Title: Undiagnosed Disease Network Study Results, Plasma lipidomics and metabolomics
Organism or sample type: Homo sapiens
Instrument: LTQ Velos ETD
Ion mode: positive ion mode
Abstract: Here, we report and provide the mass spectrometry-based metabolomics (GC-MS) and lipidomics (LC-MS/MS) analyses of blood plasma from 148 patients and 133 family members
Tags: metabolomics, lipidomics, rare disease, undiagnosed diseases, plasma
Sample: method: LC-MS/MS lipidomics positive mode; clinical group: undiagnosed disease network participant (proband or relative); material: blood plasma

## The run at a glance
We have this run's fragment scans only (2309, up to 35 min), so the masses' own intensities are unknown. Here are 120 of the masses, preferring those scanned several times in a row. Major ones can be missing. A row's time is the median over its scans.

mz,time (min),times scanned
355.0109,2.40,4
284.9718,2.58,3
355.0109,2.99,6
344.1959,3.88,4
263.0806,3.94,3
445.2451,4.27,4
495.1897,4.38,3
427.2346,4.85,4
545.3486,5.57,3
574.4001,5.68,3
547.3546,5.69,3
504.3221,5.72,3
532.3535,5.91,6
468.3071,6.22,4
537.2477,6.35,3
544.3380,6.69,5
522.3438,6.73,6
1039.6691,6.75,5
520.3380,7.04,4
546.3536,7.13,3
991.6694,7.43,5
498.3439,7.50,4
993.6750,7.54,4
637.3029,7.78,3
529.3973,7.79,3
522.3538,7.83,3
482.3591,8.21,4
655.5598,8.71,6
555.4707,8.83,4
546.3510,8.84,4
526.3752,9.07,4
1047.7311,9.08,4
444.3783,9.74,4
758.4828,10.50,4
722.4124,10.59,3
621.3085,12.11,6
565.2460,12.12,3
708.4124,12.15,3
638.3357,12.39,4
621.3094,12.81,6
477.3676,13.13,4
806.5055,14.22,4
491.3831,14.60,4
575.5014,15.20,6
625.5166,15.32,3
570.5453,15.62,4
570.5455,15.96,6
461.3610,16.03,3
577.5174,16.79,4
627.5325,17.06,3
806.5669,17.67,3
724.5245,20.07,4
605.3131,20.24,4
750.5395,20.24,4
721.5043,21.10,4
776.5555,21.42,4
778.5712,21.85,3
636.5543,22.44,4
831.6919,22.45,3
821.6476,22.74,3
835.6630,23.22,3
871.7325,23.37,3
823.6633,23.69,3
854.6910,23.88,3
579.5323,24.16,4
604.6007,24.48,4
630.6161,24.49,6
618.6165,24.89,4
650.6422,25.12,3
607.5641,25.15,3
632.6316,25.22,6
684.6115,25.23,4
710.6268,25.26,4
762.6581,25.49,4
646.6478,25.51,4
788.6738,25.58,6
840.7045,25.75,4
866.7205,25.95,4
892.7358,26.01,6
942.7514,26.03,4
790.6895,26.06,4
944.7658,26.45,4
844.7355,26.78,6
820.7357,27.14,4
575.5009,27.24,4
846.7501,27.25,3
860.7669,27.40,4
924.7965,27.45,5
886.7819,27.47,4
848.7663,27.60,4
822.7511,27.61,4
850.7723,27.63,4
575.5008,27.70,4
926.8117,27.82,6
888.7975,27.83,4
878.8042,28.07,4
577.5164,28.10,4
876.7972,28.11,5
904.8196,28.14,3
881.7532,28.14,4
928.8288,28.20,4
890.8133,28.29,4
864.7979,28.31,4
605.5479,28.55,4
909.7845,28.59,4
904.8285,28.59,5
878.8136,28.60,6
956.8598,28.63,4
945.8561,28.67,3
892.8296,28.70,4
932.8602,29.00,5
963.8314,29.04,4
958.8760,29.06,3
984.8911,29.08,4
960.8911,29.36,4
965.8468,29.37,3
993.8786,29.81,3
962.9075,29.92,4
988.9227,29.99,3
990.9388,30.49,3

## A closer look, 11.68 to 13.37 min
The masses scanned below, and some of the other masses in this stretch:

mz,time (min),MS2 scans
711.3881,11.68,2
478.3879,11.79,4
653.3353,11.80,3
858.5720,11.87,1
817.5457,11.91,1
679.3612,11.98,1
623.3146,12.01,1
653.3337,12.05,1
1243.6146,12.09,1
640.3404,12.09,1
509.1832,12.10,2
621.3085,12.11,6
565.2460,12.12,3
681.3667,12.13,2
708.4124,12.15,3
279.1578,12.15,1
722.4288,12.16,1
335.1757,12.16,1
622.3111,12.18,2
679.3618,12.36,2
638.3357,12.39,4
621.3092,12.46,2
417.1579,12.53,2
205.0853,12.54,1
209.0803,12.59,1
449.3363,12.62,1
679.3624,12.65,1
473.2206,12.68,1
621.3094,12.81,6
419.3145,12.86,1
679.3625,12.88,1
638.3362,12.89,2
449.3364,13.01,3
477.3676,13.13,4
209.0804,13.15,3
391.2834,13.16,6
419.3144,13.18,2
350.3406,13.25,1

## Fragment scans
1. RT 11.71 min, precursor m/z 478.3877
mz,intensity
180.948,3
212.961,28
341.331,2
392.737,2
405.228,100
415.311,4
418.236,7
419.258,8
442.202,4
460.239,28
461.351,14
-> Best ion formula, uncertain: C29H52NO4+. This scan alone may not settle the call. Much of the strong signal is not assigned to this ion.

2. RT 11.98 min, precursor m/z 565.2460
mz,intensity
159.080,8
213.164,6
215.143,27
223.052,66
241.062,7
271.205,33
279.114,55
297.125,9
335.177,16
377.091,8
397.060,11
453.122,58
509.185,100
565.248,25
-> Best ion formula, uncertain: C29H43O7P2+.
Annotated peaks: 565.248 = precursor; 509.185 = C25H35O7P2+ loss of C4H8; 453.122 = C21H27O7P2+; 397.060 = C17H19O7P2+; 377.091 = C15H23O7P2+; 335.177 = C19H28O3P+; 297.125 = C15H22O4P+; 279.114 = C15H20O3P+; 271.205 = C19H27O+; 241.062 = C11H14O4P+; 223.052 = C11H12O3P+; 215.143 = C15H19O+; 213.164 = C16H21+; 159.080 = C11H11O+

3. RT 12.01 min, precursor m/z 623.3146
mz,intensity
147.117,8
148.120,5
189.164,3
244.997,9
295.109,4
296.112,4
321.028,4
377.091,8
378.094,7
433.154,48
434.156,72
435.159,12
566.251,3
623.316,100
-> Best ion formula, uncertain: C33H51O7P2+. The selected precursor is its M+2 isotope peak.

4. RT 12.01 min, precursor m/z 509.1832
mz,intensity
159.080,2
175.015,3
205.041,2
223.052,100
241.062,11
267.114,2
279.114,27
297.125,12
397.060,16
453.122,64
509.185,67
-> Reads as metal adduct ion.

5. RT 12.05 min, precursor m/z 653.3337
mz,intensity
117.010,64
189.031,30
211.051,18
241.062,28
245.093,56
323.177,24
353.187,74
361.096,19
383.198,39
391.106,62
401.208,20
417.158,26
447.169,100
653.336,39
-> Best ion formula, uncertain: C34H55O8P2+.
Annotated peaks: 653.336 = precursor; 447.169 = C20H33O7P2+; 417.158 = C19H31O6P2+; 391.106 = C16H25O7P2+; 383.198 = C20H32O5P+; 361.096 = C15H23O6P2+; 353.187 = C19H30O4P+; 323.177 = C18H28O3P+; 245.093 = C11H18O4P+; 241.062 = C11H14O4P+; 211.051 = C10H12O3P+; 189.031 = C7H10O4P+

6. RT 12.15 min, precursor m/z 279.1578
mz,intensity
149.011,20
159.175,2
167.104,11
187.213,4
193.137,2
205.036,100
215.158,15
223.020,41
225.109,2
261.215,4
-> Ion formula C16H23O4+; adduct and structure open. This scan alone may not settle the call. Much of the strong signal is not assigned to this ion.

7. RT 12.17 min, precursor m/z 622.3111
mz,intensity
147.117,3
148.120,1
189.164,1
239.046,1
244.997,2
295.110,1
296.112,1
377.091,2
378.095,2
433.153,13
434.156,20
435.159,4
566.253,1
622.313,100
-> Ion formula C33H51O7P2+; adduct and structure open. The selected precursor is its M+1 isotope peak.

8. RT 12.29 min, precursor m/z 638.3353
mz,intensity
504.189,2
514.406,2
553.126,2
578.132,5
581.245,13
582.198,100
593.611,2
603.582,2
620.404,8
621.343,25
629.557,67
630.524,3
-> Best ion formula, uncertain: C33H54NO7P2+. Another ion of the same compound would help confirm this. Much of the strong signal is not assigned to this ion.

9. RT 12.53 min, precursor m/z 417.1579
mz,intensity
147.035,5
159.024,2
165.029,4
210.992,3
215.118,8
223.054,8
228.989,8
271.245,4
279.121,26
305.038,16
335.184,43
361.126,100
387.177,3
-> Best ion formula, uncertain: C19H31O6P2+. This scan alone may not settle the call. Much of the strong signal is not assigned to this ion.

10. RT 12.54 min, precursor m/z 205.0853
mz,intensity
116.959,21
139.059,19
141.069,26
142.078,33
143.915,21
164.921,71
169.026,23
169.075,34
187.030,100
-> Ion formula C12H13O3+; adduct and structure open. This scan alone may not settle the call.

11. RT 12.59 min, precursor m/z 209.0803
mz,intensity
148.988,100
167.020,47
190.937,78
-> Best ion formula, uncertain: C11H13O4+. This scan alone may not settle the call. Much of the strong signal is not assigned to this ion.

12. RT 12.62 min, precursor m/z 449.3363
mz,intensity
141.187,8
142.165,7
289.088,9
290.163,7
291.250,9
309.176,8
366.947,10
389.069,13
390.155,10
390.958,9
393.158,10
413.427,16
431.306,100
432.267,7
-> Best ion formula, uncertain: C26H45N2O4+. This scan alone may not settle the call.

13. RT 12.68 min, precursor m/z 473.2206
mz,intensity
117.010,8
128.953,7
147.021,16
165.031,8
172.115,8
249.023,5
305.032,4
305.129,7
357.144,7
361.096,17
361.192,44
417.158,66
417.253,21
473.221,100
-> Precursor loses C4H8 to 417.158.

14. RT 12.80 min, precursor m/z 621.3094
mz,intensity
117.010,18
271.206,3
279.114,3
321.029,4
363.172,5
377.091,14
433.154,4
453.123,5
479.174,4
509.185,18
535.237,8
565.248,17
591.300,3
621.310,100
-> Ion C33H51O7P2+, likely [M+H]+ of C33H50O7P2; structure open. This scan alone may not settle the call.
Annotated peaks: 621.310 = precursor; 591.300 = C32H49O6P2+ loss of CH2O; 565.248 = C29H43O7P2+ loss of C4H8; 535.237 = C28H41O6P2+ loss of C5H10O; 509.185 = C25H35O7P2+; 479.174 = C24H33O6P2+; 453.123 = C21H27O7P2+; 433.154 = C19H31O7P2+; 377.091 = C15H23O7P2+; 363.172 = C20H28O4P+; 321.029 = C11H15O7P2+; 279.114 = C15H20O3P+; 271.206 = C19H27O+
Ranked candidates for C33H50O7P2 [M+H]+: 26% CC(C)(C)c1ccc(OP2OCC3(CO2)COP(=O)(Oc2ccc(C(C)(C)C)cc2C(C)(C)C)OC3)c(C(C)(C)C)c1; 3% CC(C)(C)c1ccc(OP2(=O)OCC3(CO2)COP(=O)(c2ccc(C(C)(C)C)cc2C(C)(C)C)OC3)c(C(C)(C)C)c1 (in silico); 71% other

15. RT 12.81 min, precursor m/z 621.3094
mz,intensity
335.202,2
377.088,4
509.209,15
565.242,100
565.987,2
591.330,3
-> Best ion formula, uncertain: C33H51O7P2+. This scan alone may not settle the call.

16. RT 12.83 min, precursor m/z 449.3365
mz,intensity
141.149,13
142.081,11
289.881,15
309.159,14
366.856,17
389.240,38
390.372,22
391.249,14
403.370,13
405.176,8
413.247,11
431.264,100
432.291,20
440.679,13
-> Best ion formula, uncertain: C26H45N2O4+. This scan alone may not settle the call. Much of the strong signal is not assigned to this ion.

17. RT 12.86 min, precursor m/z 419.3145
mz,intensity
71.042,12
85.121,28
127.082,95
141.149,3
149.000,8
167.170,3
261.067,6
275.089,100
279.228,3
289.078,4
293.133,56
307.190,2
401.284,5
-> Ion formula C26H43O4+; adduct and structure open. This scan alone may not settle the call. Much of the strong signal is not assigned to this ion.

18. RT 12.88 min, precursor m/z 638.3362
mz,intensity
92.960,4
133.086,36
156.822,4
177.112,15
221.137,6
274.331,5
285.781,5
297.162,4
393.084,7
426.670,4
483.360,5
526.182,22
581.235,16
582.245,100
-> Best ion formula, uncertain: C33H54NO7P2+. Another ion of the same compound would help confirm this. Much of the strong signal is not assigned to this ion.

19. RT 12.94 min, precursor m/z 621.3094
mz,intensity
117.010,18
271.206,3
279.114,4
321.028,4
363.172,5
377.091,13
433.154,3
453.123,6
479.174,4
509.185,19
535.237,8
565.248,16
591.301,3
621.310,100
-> Tentatively CC(C)(C)c1ccc(OP2OCC3(CO2)COP(=O)(Oc2ccc(C(C)(C)C)cc2C(C)(C)C)OC3)c(C(C)(C)C)c1 (C33H50O7P2, [M+H]+).
Annotated peaks: 621.310 = precursor; 591.301 = C32H49O6P2+ loss of CH2O; 565.248 = C29H43O7P2+ loss of C4H8; 535.237 = C28H41O6P2+ loss of C5H10O; 509.185 = C25H35O7P2+; 479.174 = C24H33O6P2+; 453.123 = C21H27O7P2+; 433.154 = C19H31O7P2+; 377.091 = C15H23O7P2+; 363.172 = C20H28O4P+; 321.028 = C11H15O7P2+; 279.114 = C15H20O3P+; 271.206 = C19H27O+
Ranked candidates for C33H50O7P2 [M+H]+: 55% CC(C)(C)c1ccc(OP2OCC3(CO2)COP(=O)(Oc2ccc(C(C)(C)C)cc2C(C)(C)C)OC3)c(C(C)(C)C)c1; 45% other

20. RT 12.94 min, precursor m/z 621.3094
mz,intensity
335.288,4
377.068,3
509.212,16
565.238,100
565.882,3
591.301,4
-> Best ion formula, uncertain: C33H51O7P2+. This scan alone may not settle the call. Much of the strong signal is not assigned to this ion.

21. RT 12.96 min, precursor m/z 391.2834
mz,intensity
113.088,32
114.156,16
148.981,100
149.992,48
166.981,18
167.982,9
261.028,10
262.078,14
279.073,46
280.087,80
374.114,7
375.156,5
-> Best ion formula, uncertain: C24H39O4+. This scan alone may not settle the call. Much of the strong signal is not assigned to this ion.

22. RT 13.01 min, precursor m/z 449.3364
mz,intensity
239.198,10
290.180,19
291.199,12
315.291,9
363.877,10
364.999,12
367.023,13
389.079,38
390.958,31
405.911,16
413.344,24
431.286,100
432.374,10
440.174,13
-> Best ion formula, uncertain: C26H45N2O4+. This scan alone may not settle the call. Much of the strong signal is not assigned to this ion.

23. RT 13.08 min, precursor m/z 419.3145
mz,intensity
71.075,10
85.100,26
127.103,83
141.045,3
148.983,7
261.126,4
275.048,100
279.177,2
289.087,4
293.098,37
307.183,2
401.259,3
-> Ion formula C26H43O4+; adduct and structure open. This scan alone may not settle the call. Much of the strong signal is not assigned to this ion.

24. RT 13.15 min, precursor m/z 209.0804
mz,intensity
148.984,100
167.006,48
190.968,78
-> Best ion formula, uncertain: C11H13O4+. This scan alone may not settle the call. Much of the strong signal is not assigned to this ion.

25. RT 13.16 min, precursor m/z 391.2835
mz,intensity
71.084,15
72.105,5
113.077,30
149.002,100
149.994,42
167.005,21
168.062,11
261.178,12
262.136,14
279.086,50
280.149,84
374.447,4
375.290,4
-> Best ion formula, uncertain: C24H39O4+. This scan alone may not settle the call. Much of the strong signal is not assigned to this ion.

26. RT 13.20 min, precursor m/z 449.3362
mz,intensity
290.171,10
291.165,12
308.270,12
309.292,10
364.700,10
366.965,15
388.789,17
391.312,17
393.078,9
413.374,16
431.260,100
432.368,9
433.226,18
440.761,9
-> Best ion formula, uncertain: C26H45N2O4+. This scan alone may not settle the call. Much of the strong signal is not assigned to this ion.

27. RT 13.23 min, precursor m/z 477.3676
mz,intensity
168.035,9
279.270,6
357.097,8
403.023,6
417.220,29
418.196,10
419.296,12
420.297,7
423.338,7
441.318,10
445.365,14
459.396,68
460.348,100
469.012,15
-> Best ion formula, uncertain: C28H49N2O4+.

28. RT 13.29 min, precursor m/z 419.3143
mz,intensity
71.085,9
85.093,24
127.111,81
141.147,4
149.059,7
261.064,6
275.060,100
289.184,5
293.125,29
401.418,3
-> Ion formula C26H43O4+; adduct and structure open. This scan alone may not settle the call. Much of the strong signal is not assigned to this ion.

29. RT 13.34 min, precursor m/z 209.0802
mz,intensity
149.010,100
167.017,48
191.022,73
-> Best ion formula, uncertain: C11H13O4+. This scan alone may not settle the call. Much of the strong signal is not assigned to this ion.

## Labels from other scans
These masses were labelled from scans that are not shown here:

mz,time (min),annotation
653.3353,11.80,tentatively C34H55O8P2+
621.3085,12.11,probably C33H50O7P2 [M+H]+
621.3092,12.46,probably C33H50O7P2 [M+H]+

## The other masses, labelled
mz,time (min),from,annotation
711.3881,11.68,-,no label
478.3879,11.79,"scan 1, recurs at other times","tentatively C29H52NO4+ (the spectrum may be mixed) (perhaps background, or a peak's tail)"
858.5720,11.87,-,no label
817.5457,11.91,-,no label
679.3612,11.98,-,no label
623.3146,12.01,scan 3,perhaps an isotope peak of C33H51O7P2+
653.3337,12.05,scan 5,tentatively C34H55O8P2+
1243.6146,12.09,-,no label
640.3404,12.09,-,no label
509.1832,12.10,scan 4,probably a metal adduct ion
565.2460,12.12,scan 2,tentatively C29H43O7P2+
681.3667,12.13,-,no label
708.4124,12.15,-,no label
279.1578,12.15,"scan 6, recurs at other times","probably C16H23O4+ (the spectrum may be mixed) (perhaps background, or a peak's tail)"
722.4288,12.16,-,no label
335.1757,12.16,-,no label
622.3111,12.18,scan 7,perhaps an isotope peak of C33H51O7P2+
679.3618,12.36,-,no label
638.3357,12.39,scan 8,tentatively C33H54NO7P2+ (the spectrum may be mixed)
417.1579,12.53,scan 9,tentatively C19H31O6P2+ (the spectrum may be mixed)
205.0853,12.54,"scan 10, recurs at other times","probably C12H13O3+ (perhaps background, or a peak's tail)"
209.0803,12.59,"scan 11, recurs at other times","tentatively C11H13O4+ (the spectrum may be mixed) (perhaps background, or a peak's tail)"
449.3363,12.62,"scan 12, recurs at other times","tentatively C26H45N2O4+ (perhaps background, or a peak's tail)"
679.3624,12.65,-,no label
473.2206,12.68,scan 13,no label
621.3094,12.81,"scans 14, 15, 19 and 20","tentatively CC(C)(C)c1ccc(OP2OCC3(CO2)COP(=O)(Oc2ccc(C(C)(C)C)cc2C(C)(C)C)OC3)c(C(C)(C)C)c1, C33H50O7P2 [M+H]+, usually a lab contaminant"
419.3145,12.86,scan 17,probably C26H43O4+ (the spectrum may be mixed)
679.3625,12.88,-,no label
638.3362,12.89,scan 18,tentatively C33H54NO7P2+ (the spectrum may be mixed)
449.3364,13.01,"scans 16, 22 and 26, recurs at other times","tentatively C26H45N2O4+ (the spectrum may be mixed) (perhaps background, or a peak's tail)"
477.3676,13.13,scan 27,tentatively C28H49N2O4+
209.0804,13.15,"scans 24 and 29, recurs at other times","tentatively C11H13O4+ (the spectrum may be mixed) (perhaps background, or a peak's tail)"
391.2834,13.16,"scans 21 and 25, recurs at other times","tentatively C24H39O4+ (the spectrum may be mixed) (perhaps background, or a peak's tail)"
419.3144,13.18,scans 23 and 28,probably C26H43O4+ (the spectrum may be mixed)
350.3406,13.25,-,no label